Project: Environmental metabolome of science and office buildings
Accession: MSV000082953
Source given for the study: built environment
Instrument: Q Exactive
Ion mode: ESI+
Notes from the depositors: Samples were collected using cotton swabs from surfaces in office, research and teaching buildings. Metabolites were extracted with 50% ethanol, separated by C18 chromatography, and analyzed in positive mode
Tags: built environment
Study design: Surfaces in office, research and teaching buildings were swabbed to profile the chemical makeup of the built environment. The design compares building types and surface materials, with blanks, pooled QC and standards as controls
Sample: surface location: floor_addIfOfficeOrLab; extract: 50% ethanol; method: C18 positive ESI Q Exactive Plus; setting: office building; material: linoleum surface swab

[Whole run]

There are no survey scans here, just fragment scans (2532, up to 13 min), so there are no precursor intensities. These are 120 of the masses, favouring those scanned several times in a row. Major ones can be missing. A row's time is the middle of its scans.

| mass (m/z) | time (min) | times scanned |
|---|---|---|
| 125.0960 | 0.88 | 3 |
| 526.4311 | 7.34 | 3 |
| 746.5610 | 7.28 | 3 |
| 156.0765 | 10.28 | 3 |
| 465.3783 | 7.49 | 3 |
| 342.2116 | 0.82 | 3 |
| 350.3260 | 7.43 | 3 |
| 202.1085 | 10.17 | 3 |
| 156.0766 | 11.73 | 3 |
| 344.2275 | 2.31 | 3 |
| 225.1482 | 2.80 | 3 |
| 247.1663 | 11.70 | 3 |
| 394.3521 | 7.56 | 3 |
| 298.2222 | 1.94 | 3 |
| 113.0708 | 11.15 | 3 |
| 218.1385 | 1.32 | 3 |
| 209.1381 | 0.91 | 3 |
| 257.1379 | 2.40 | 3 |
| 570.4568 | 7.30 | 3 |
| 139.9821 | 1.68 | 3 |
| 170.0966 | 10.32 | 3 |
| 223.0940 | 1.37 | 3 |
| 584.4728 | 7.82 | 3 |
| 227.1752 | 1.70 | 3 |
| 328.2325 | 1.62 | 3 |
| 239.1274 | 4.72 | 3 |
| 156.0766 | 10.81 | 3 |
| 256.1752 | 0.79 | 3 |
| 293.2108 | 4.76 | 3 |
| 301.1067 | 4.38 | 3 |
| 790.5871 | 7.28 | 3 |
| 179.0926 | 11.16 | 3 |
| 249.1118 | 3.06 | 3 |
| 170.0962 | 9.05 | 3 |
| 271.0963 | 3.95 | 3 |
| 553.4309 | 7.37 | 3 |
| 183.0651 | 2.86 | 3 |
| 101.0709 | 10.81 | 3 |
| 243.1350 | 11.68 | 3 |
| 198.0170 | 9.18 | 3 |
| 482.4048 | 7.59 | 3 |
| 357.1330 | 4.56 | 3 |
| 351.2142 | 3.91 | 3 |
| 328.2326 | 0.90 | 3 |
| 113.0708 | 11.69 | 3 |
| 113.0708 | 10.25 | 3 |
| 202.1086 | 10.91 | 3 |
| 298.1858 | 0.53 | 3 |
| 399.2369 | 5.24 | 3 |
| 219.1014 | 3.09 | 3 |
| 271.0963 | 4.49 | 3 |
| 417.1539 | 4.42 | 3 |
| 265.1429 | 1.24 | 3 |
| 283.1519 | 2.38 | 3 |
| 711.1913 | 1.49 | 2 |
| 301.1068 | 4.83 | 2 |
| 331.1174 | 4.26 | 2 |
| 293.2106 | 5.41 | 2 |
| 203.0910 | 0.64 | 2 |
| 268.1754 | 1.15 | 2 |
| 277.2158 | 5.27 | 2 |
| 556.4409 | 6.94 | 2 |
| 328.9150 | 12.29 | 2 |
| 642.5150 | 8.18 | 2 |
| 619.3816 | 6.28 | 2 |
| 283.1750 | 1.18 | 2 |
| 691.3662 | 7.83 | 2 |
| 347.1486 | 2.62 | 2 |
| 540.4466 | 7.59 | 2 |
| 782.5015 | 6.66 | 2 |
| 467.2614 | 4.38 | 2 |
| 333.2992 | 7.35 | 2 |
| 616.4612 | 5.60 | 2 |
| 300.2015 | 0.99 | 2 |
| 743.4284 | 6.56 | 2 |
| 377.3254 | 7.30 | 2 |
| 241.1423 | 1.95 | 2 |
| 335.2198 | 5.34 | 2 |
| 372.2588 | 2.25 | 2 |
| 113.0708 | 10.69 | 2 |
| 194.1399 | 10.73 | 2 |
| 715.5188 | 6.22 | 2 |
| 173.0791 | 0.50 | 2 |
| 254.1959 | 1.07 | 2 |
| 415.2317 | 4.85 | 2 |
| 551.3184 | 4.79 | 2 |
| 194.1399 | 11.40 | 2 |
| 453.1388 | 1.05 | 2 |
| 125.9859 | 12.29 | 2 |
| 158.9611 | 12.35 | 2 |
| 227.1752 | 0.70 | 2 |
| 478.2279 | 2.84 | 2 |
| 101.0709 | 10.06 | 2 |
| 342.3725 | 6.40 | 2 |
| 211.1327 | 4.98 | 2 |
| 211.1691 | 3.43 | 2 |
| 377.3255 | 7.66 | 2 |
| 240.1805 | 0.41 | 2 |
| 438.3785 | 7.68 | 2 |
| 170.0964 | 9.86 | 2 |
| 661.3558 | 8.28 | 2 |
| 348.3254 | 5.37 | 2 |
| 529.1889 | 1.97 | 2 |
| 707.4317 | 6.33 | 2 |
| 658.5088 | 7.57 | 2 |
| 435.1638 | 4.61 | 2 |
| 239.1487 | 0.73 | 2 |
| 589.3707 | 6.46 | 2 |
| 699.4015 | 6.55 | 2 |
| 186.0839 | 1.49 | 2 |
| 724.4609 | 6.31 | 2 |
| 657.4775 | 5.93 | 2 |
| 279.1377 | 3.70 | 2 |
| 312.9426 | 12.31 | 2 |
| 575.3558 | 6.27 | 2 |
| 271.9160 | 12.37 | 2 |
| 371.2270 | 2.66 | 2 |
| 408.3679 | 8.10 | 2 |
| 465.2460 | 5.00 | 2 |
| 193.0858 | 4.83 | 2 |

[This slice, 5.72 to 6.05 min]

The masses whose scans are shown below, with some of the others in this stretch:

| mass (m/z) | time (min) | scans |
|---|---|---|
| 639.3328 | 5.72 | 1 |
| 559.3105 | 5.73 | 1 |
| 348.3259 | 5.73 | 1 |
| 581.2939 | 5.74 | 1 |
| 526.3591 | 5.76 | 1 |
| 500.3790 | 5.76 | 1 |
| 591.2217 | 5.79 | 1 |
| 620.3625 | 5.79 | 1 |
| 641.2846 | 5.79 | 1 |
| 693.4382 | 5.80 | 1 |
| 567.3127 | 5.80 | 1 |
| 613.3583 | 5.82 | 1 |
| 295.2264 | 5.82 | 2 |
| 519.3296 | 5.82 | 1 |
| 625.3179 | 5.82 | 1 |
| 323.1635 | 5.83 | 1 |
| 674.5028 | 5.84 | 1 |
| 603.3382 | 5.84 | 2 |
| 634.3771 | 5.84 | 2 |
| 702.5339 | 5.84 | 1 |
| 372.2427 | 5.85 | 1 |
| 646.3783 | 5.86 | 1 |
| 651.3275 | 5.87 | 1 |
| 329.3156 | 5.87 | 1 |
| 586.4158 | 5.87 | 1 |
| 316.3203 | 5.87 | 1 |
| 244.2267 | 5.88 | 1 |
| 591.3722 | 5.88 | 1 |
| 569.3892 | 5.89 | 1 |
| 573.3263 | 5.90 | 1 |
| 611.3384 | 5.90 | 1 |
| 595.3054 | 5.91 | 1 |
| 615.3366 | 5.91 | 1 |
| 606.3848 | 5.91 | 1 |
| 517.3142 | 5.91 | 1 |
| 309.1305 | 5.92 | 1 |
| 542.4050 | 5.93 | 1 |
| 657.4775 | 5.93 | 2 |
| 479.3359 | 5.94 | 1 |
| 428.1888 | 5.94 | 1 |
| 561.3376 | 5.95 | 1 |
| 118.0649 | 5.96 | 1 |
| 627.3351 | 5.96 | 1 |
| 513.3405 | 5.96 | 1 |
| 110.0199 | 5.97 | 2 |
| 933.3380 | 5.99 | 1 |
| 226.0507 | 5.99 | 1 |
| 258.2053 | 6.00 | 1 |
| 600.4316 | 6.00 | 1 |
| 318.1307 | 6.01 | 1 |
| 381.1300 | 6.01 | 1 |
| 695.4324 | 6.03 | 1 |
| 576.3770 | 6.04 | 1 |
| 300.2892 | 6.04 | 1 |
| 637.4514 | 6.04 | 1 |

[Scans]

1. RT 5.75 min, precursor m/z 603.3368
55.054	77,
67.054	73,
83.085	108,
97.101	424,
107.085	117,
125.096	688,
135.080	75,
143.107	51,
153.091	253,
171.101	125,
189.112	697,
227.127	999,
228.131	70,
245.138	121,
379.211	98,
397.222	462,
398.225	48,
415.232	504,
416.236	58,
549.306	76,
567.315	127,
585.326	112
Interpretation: The ion is C30H51O12+. Estimated probability 0.97.
Fragment ions: m/z 585.326 C30H49O11+; m/z 567.315 C30H47O10+; m/z 549.306 C30H45O9+; m/z 415.232 C21H35O8+; m/z 397.222 C21H33O7+; m/z 379.211 C21H31O6+; m/z 245.138 C12H21O5+; m/z 227.127 C12H19O4+; m/z 189.112 C9H17O4+; m/z 171.101 C9H15O3+; m/z 153.091 C9H13O2+; m/z 143.107 C8H15O2+; m/z 135.080 C9H11O+; m/z 125.096 C8H13O+; m/z 107.085 C8H11+; m/z 97.101 C7H13+; m/z 83.085 C6H11+; m/z 67.054 C5H7+; m/z 55.054 C4H7+

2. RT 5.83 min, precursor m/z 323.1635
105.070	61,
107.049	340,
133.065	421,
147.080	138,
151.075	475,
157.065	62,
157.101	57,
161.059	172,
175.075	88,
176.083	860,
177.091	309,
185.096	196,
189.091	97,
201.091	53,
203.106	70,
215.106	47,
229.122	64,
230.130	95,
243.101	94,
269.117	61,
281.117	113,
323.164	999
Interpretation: Tentative composition C21H23O3+. Another ion of the same compound would help confirm this. Estimated probability 0.70.
Fragment ions: m/z 323.164 precursor; m/z 281.117 C18H17O3+; m/z 269.117 C17H17O3+; m/z 243.101 C15H15O3+; m/z 230.130 C15H18O2+•; m/z 229.122 C15H17O2+; m/z 215.106 C14H15O2+; m/z 203.106 C13H15O2+; m/z 201.091 C13H13O2+; m/z 189.091 C12H13O2+; m/z 185.096 C13H13O+; m/z 177.091 C11H13O2+; m/z 176.083 C11H12O2+•; m/z 175.075 C11H11O2+; m/z 161.059 C10H9O2+; m/z 157.101 C12H13+; m/z 157.065 C11H9O+; m/z 151.075 C9H11O2+; m/z 147.080 C10H11O+; m/z 133.065 C9H9O+; m/z 107.049 C7H7O+; m/z 105.070 C8H9+

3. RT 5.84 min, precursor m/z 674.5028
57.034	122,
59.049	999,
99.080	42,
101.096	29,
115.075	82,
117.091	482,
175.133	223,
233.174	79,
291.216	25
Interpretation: [M+NH4]+ of C33H68O12: PPG (11), CC(O)COC(C)COC(C)COC(C)COC(C)COC(C)COC(C)COC(C)COC(C)COC(C)COC(C)CO. Estimated probability 0.94. Class: Organooxygen compounds.
Fragment ions: m/z 233.174 C12H25O4+; m/z 175.133 C9H19O3+; m/z 117.091 C6H13O2+; m/z 115.075 C6H11O2+; m/z 99.080 C6H11O+; m/z 59.049 C3H7O+; m/z 57.034 C3H5O+
Structure candidates for C33H68O12 [M+NH4]+, most likely first: PPG (11), CC(O)COC(C)COC(C)COC(C)COC(C)COC(C)COC(C)COC(C)COC(C)COC(C)COC(C)CO (0.94); something else (0.06)

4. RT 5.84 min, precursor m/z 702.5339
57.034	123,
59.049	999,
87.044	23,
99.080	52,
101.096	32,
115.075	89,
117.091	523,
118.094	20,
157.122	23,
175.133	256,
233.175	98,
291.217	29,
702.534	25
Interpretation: Tentative composition C35H76NO12+. Estimated probability 0.68. Class: Organooxygen compounds.
Fragment ions: m/z 702.534 precursor; m/z 233.175 C12H25O4+; m/z 175.133 C9H19O3+; m/z 117.091 C6H13O2+; m/z 115.075 C6H11O2+; m/z 99.080 C6H11O+; m/z 59.049 C3H7O+; m/z 57.034 C3H5O+

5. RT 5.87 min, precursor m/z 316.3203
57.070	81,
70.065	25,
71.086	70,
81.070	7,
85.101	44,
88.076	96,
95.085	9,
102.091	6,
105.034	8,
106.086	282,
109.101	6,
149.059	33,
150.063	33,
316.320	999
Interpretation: The ion is C19H42NO2+. Estimated probability 1.00.
Fragment ions: m/z 316.320 precursor; m/z 85.101 C6H13+; m/z 71.086 C5H11+; m/z 57.070 C4H9+

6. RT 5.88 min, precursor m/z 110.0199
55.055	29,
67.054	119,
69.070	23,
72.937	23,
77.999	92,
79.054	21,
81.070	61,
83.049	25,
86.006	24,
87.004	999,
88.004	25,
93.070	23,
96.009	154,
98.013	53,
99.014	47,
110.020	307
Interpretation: No annotation.

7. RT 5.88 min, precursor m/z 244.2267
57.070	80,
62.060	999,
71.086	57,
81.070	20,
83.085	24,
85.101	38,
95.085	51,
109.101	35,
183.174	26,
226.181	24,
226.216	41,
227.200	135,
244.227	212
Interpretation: N-lauroylethanolamine, C14H29NO2, [M+H]+, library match (level 2). SMILES CCCCCCCCCCCC(=O)NCCO Branching and double-bond position are not determined by this spectrum. Compound class: Organonitrogen compounds.
Fragment ions: m/z 244.227 precursor; m/z 227.200 C14H27O2+; m/z 226.216 C14H28NO+; m/z 183.174 C12H23O+; m/z 109.101 C8H13+; m/z 95.085 C7H11+; m/z 81.070 C6H9+; m/z 71.086 C5H11+; m/z 62.060 C2H8NO+; m/z 57.070 C4H9+

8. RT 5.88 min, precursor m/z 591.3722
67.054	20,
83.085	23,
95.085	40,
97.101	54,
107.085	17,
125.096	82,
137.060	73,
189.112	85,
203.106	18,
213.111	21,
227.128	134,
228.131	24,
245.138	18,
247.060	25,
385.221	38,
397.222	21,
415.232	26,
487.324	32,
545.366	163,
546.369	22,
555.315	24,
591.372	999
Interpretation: Tentative composition C28H56NaO11+. Another ion of the same compound would help confirm this. Estimated probability 0.73.
Fragment ions: m/z 591.372 precursor; m/z 545.366 C27H54NaO9+; m/z 487.324 C24H48NaO8+; m/z 385.221 C18H34NaO7+; m/z 245.138 C12H21O5+; m/z 227.128 C12H19O4+; m/z 213.111 C11H17O4+; m/z 203.106 C13H15O2+; m/z 189.112 C9H17O4+; m/z 137.060 C8H9O2+; m/z 125.096 C8H13O+; m/z 107.085 C8H11+; m/z 97.101 C7H13+; m/z 95.085 C7H11+; m/z 83.085 C6H11+; m/z 67.054 C5H7+

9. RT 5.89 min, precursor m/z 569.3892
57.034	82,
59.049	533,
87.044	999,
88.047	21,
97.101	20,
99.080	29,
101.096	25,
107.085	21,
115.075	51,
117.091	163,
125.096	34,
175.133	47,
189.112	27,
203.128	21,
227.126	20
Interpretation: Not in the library, but it fragments like PPG (9) (CC(O)COC(C)COC(C)COC(C)COC(C)COC(C)COC(C)COC(C)COC(C)CO) offset by +27.9949 = +CO. So [M+H]+ of C28H56O11. The formula is firmer than the structure.
Fragment ions: m/z 203.128 C10H19O4+; m/z 175.133 C9H19O3+; m/z 117.091 C6H13O2+; m/z 115.075 C6H11O2+; m/z 101.096 C6H13O+; m/z 99.080 C6H11O+; m/z 87.044 C4H7O2+; m/z 59.049 C3H7O+; m/z 57.034 C3H5O+

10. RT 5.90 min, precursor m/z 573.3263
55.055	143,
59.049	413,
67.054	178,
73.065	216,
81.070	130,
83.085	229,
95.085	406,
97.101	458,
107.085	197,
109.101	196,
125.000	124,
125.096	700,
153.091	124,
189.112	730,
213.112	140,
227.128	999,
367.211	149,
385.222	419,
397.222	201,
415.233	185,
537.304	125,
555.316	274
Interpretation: Tentative composition C29H49O11+. Another ion of the same compound would help confirm this. Estimated probability 0.67.
Fragment ions: m/z 555.316 C29H47O10+; m/z 537.304 C29H45O9+; m/z 415.233 C21H35O8+; m/z 397.222 C21H33O7+; m/z 385.222 C20H33O7+; m/z 367.211 C20H31O6+; m/z 227.128 C12H19O4+; m/z 213.112 C11H17O4+; m/z 189.112 C9H17O4+; m/z 153.091 C9H13O2+; m/z 125.096 C8H13O+; m/z 109.101 C8H13+; m/z 107.085 C8H11+; m/z 97.101 C7H13+; m/z 95.085 C7H11+; m/z 83.085 C6H11+; m/z 81.070 C6H9+; m/z 73.065 C4H9O+; m/z 67.054 C5H7+; m/z 59.049 C3H7O+; m/z 55.055 C4H7+

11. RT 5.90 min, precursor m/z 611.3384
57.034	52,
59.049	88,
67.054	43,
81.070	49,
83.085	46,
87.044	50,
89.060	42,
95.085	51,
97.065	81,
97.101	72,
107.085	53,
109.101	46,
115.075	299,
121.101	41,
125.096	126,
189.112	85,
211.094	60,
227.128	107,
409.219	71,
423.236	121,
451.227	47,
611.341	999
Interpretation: Fragments with one fitting formula: 125.096 C8H13O+, 121.101 C9H13+, 115.075 C6H11O2+, 109.101 C8H13+, 107.085 C8H11+, 97.101 C7H13+, 97.065 C6H9O+, 95.085 C7H11+, 89.060 C4H9O2+, 87.044 C4H7O2+, 83.085 C6H11+, 81.070 C6H9+, 67.054 C5H7+, 59.049 C3H7O+, 57.034 C3H5O+.

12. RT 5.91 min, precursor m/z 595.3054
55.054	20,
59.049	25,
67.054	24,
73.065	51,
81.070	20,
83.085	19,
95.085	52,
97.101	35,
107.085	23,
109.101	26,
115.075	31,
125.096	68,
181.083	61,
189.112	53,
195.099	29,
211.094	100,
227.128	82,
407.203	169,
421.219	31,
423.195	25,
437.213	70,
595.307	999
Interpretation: Fragments with one fitting formula: 125.096 C8H13O+, 115.075 C6H11O2+, 109.101 C8H13+, 107.085 C8H11+, 97.101 C7H13+, 95.085 C7H11+, 83.085 C6H11+, 81.070 C6H9+, 73.065 C4H9O+, 67.054 C5H7+, 59.049 C3H7O+, 55.054 C4H7+.

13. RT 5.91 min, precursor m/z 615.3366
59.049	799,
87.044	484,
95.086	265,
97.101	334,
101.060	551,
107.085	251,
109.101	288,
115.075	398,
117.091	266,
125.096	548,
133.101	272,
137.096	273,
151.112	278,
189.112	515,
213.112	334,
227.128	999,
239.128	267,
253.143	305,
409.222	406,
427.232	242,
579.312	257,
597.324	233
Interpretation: C31H51O12+; most likely C31H50O12 as [M+H]+. No structure assigned. Estimated probability 0.77.
Fragment ions: m/z 427.232 C22H35O8+; m/z 409.222 C22H33O7+; m/z 253.143 C14H21O4+; m/z 239.128 C13H19O4+; m/z 227.128 C12H19O4+; m/z 213.112 C11H17O4+; m/z 189.112 C9H17O4+; m/z 151.112 C10H15O+; m/z 137.096 C9H13O+; m/z 133.101 C10H13+; m/z 125.096 C8H13O+; m/z 117.091 C6H13O2+; m/z 115.075 C6H11O2+; m/z 109.101 C8H13+; m/z 107.085 C8H11+; m/z 101.060 C5H9O2+; m/z 97.101 C7H13+; m/z 95.086 C7H11+; m/z 87.044 C4H7O2+; m/z 59.049 C3H7O+

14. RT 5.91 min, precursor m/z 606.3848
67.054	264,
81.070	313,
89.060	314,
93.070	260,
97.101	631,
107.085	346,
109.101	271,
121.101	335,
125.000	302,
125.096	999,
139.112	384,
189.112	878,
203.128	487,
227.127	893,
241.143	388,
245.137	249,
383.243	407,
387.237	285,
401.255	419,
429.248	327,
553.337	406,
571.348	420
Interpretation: Tentative composition C30H56NO11+.
Fragment ions: m/z 571.348 C30H51O10+; m/z 553.337 C30H49O9+; m/z 429.248 C22H37O8+; m/z 387.237 C20H35O7+; m/z 383.243 C21H35O6+; m/z 245.137 C12H21O5+; m/z 241.143 C13H21O4+; m/z 227.127 C12H19O4+; m/z 203.128 C10H19O4+; m/z 189.112 C9H17O4+; m/z 139.112 C9H15O+; m/z 125.096 C8H13O+; m/z 121.101 C9H13+; m/z 109.101 C8H13+; m/z 107.085 C8H11+; m/z 97.101 C7H13+; m/z 93.070 C7H9+; m/z 89.060 C4H9O2+; m/z 81.070 C6H9+; m/z 67.054 C5H7+

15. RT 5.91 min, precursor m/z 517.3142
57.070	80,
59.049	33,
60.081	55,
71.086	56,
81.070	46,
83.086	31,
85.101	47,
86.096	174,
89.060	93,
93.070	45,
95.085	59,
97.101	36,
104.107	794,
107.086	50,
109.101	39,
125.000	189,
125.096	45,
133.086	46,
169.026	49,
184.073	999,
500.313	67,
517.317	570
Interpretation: Fragments with one fitting formula: 107.086 C8H11+, 104.107 C5H14NO+, 95.085 C7H11+, 89.060 C4H9O2+, 86.096 C5H12N+, 71.086 C5H11+, 60.081 C3H10N+, 57.070 C4H9+. Possible markers: 104.107 (choline).

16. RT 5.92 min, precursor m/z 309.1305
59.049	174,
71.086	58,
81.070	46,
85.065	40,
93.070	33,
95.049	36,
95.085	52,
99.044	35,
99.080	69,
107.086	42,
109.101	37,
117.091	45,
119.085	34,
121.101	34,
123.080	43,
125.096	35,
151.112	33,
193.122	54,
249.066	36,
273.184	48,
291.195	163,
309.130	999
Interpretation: Tentative composition C14H22NaO6+. Estimated probability 0.56.
Fragment ions: m/z 309.130 precursor; m/z 193.122 C12H17O2+; m/z 151.112 C10H15O+; m/z 125.096 C8H13O+; m/z 123.080 C8H11O+; m/z 121.101 C9H13+; m/z 119.085 C9H11+; m/z 117.091 C6H13O2+; m/z 109.101 C8H13+; m/z 107.086 C8H11+; m/z 99.080 C6H11O+; m/z 99.044 C5H7O2+; m/z 95.085 C7H11+; m/z 95.049 C6H7O+; m/z 93.070 C7H9+; m/z 85.065 C5H9O+; m/z 81.070 C6H9+; m/z 71.086 C5H11+; m/z 59.049 C3H7O+

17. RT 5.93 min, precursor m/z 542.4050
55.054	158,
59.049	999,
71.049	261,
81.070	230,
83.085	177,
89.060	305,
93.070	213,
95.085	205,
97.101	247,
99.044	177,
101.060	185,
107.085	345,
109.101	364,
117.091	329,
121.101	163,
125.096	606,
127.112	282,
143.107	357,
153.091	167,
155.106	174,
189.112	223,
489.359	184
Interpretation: C30H56NO7+; most likely C30H52O7 as [M+NH4]+. No structure assigned. Estimated probability 0.86. Class: Prenol lipids.
Fragment ions: m/z 189.112 C9H17O4+; m/z 155.106 C9H15O2+; m/z 153.091 C9H13O2+; m/z 143.107 C8H15O2+; m/z 127.112 C8H15O+; m/z 125.096 C8H13O+; m/z 121.101 C9H13+; m/z 117.091 C6H13O2+; m/z 109.101 C8H13+; m/z 107.085 C8H11+; m/z 101.060 C5H9O2+; m/z 99.044 C5H7O2+; m/z 97.101 C7H13+; m/z 95.085 C7H11+; m/z 93.070 C7H9+; m/z 83.085 C6H11+; m/z 81.070 C6H9+; m/z 71.049 C4H7O+; m/z 59.049 C3H7O+; m/z 55.054 C4H7+
Structure candidates for C30H52O7 [M+NH4]+, most likely first: Pseudodehydrothyrsiferol, C=C(CCC(O)C1(C)CCC(C(C)(C)O)O1)C1CCC2OC(C3(C)CCC(C(C)(C)O)O3)CCC2(C)O1 (0.15); CC(CO)C1CCC(C)(C2CCC(C)(C3CCC(C4(C)CCC(C5(C)CCC(C(C)(C)O)O5)O4)O3)O2)O1 (0.06); something else (0.79)

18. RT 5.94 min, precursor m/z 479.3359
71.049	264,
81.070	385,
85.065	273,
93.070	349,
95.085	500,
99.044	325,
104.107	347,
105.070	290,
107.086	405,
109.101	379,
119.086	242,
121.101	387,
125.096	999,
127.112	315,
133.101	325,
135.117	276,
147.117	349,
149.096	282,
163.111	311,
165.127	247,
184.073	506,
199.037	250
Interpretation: Fragments with one fitting formula: 165.127 C11H17O+, 163.111 C11H15O+, 149.096 C10H13O+, 147.117 C11H15+, 135.117 C10H15+, 133.101 C10H13+, 127.112 C8H15O+, 125.096 C8H13O+, 121.101 C9H13+, 119.086 C9H11+, 109.101 C8H13+, 107.086 C8H11+, 105.070 C8H9+, 104.107 C5H14NO+, 99.044 C5H7O2+, 95.085 C7H11+, 93.070 C7H9+, 85.065 C5H9O+, 81.070 C6H9+, 71.049 C4H7O+. Possible markers: 104.107 (choline).

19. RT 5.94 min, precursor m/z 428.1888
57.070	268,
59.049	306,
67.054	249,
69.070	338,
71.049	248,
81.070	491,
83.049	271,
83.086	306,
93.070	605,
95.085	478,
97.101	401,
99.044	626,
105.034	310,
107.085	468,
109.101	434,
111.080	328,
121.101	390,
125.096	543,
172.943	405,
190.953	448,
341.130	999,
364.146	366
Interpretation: Fragments with one fitting formula: 125.096 C8H13O+, 121.101 C9H13+, 111.080 C7H11O+, 109.101 C8H13+, 107.085 C8H11+, 99.044 C5H7O2+, 97.101 C7H13+, 95.085 C7H11+, 93.070 C7H9+, 83.086 C6H11+, 83.049 C5H7O+, 81.070 C6H9+, 71.049 C4H7O+, 69.070 C5H9+, 67.054 C5H7+, 59.049 C3H7O+, 57.070 C4H9+.

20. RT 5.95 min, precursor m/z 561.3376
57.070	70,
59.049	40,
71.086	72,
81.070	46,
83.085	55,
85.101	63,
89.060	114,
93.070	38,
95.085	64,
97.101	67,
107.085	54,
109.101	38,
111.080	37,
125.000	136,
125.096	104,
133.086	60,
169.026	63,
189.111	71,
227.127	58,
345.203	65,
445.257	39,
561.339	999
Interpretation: C30H50NaO8+; most likely C30H50O8 as [M+Na]+. No structure assigned. This scan alone may not settle the call. Estimated probability 0.84.
Fragment ions: m/z 561.339 precursor; m/z 445.257 C24H38NaO6+; m/z 345.203 C19H30NaO4+; m/z 227.127 C12H19O4+; m/z 189.111 C9H17O4+; m/z 169.026 C9H6NaO2+; m/z 125.096 C8H13O+; m/z 111.080 C7H11O+; m/z 109.101 C8H13+; m/z 107.085 C8H11+; m/z 97.101 C7H13+; m/z 95.085 C7H11+; m/z 93.070 C7H9+; m/z 85.101 C6H13+; m/z 83.085 C6H11+; m/z 81.070 C6H9+; m/z 71.086 C5H11+; m/z 59.049 C3H7O+; m/z 57.070 C4H9+

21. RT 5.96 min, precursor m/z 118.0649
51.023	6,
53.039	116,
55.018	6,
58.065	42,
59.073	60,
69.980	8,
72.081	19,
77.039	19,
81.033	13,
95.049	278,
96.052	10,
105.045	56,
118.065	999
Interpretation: Tentative composition C8H8N+.

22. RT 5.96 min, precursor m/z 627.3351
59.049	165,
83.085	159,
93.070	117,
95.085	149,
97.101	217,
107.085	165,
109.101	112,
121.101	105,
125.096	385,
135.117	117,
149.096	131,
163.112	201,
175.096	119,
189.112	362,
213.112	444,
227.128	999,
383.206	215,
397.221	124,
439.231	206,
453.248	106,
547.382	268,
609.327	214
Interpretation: Ranked ion formulas (unconfirmed): C32H51O12+ 0.55; C30H52NaO12+ 0.38. Under C32H51O12+: assigned product ions: 609.327 C32H49O11+, 453.248 C24H37O8+, 439.231 C23H35O8+, 397.221 C21H33O7+, 383.206 C20H31O7+, 227.128 C12H19O4+, 213.112 C11H17O4+, 189.112 C9H17O4+, 175.096 C8H15O4+, 163.112 C11H15O+, 149.096 C10H13O+, 135.117 C10H15+, 125.096 C8H13O+, 121.101 C9H13+, 109.101 C8H13+, 107.085 C8H11+, 97.101 C7H13+, 95.085 C7H11+, 93.070 C7H9+, 83.085 C6H11+, 59.049 C3H7O+.

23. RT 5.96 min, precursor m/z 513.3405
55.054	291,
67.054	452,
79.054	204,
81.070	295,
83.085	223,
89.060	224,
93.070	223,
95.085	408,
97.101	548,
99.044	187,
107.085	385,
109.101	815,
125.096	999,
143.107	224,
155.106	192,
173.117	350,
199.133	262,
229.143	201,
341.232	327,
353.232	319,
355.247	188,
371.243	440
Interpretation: Tentative composition C26H50NaO8+. This scan alone may not settle the call. Estimated probability 0.51.
Fragment ions: m/z 371.243 C20H35O6+; m/z 355.247 C20H35O5+; m/z 341.232 C19H33O5+; m/z 229.143 C12H21O4+; m/z 199.133 C11H19O3+; m/z 173.117 C9H17O3+; m/z 155.106 C9H15O2+; m/z 143.107 C8H15O2+; m/z 125.096 C8H13O+; m/z 109.101 C8H13+; m/z 107.085 C8H11+; m/z 99.044 C5H7O2+; m/z 97.101 C7H13+; m/z 95.085 C7H11+; m/z 93.070 C7H9+; m/z 89.060 C4H9O2+; m/z 83.085 C6H11+; m/z 81.070 C6H9+; m/z 79.054 C6H7+; m/z 67.054 C5H7+; m/z 55.054 C4H7+

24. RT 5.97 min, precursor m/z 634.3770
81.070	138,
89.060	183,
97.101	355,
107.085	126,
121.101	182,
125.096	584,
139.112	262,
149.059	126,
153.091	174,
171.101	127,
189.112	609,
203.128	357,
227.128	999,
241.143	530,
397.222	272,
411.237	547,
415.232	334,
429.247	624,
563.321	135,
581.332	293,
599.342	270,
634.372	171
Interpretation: Tentative composition C31H56NO12+.
Fragment ions: m/z 634.372 precursor; m/z 599.342 C31H51O11+; m/z 581.332 C31H49O10+; m/z 563.321 C31H47O9+; m/z 429.247 C22H37O8+; m/z 415.232 C21H35O8+; m/z 411.237 C22H35O7+; m/z 397.222 C21H33O7+; m/z 241.143 C13H21O4+; m/z 227.128 C12H19O4+; m/z 203.128 C10H19O4+; m/z 189.112 C9H17O4+; m/z 171.101 C9H15O3+; m/z 153.091 C9H13O2+; m/z 149.059 C9H9O2+; m/z 139.112 C9H15O+; m/z 125.096 C8H13O+; m/z 121.101 C9H13+; m/z 107.085 C8H11+; m/z 97.101 C7H13+; m/z 89.060 C4H9O2+; m/z 81.070 C6H9+

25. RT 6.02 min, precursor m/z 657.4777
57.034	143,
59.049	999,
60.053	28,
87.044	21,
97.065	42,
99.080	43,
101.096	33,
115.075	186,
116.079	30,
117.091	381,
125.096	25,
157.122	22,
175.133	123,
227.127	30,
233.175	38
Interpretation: Likely PPG (11), CC(O)COC(C)COC(C)COC(C)COC(C)COC(C)COC(C)COC(C)COC(C)COC(C)COC(C)CO (C33H68O12, [M+H]+). Estimated probability 0.73. Class: Organooxygen compounds.
Fragment ions: m/z 175.133 C9H19O3+; m/z 117.091 C6H13O2+; m/z 115.075 C6H11O2+; m/z 99.080 C6H11O+; m/z 97.065 C6H9O+; m/z 59.049 C3H7O+; m/z 57.034 C3H5O+
Structure candidates for C33H68O12 [M+H]+, most likely first: PPG (11), CC(O)COC(C)COC(C)COC(C)COC(C)COC(C)COC(C)COC(C)COC(C)COC(C)COC(C)CO (0.73); something else (0.27)

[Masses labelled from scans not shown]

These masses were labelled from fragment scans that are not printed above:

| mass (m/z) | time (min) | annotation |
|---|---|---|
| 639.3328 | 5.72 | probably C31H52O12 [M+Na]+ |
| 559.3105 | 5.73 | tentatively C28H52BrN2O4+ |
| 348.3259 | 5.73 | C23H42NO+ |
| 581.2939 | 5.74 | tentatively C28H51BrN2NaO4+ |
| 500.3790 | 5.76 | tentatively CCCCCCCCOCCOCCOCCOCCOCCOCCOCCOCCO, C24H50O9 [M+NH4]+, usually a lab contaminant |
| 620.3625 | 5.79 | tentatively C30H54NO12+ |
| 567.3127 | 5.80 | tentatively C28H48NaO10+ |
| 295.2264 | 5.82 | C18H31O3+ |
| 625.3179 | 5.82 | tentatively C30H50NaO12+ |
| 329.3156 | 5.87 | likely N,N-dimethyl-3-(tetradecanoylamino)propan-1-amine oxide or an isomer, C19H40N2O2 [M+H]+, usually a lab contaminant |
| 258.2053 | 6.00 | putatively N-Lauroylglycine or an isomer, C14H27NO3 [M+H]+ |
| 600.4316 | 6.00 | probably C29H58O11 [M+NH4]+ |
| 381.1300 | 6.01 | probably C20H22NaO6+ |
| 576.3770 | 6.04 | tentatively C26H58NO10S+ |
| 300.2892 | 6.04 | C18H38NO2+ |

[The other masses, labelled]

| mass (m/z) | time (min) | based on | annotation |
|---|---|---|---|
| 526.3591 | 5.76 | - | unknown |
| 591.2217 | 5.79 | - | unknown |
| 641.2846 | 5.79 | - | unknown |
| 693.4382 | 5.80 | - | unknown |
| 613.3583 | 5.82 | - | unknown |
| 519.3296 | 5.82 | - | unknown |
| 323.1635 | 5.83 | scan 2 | tentatively C21H23O3+ |
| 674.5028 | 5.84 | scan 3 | PPG (11), C33H68O12 [M+NH4]+, usually a lab contaminant |
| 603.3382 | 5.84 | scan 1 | C30H51O12+ |
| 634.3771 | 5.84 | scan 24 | tentatively C31H56NO12+ |
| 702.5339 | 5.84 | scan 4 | tentatively C35H76NO12+ |
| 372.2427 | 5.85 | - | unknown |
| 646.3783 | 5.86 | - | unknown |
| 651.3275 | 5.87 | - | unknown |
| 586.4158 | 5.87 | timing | probably [M+NH4]+ of the molecule that gives 569.3892 (C28H56O11) |
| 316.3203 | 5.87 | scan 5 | C19H42NO2+ |
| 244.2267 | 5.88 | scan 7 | putatively N-lauroylethanolamine or an isomer, C14H29NO2 [M+H]+ |
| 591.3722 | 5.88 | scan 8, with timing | probably [M+Na]+ of the molecule that gives 569.3892 (C28H56O11) |
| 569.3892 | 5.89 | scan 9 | probably C28H56O11 [M+H]+ |
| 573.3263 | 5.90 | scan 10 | tentatively C29H49O11+ |
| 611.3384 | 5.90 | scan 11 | unknown |
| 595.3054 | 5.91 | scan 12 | unknown |
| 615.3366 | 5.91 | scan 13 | probably C31H50O12 [M+H]+ |
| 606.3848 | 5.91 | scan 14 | tentatively C30H56NO11+ |
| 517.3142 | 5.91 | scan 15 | unknown |
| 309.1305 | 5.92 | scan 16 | tentatively C14H22NaO6+ |
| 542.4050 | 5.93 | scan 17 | probably C30H52O7 [M+NH4]+ |
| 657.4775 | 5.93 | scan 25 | likely PPG (11), C33H68O12 [M+H]+, usually a lab contaminant |
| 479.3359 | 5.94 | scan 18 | unknown |
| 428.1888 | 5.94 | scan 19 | unknown |
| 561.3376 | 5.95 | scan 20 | probably C30H50O8 [M+Na]+ |
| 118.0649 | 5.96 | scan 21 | tentatively C8H8N+ |
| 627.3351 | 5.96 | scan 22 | unknown |
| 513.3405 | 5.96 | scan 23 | tentatively C26H50NaO8+ |
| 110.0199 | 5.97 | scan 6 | unknown |
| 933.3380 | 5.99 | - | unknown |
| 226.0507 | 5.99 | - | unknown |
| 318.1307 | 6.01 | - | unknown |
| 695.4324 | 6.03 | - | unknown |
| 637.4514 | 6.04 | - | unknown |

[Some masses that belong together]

- At 5.89 min, 3 masses probably come from one molecule, C28H56O11: 569.3892 [M+H]+, 591.3722 [M+Na]+ and 586.4158 [M+NH4]+.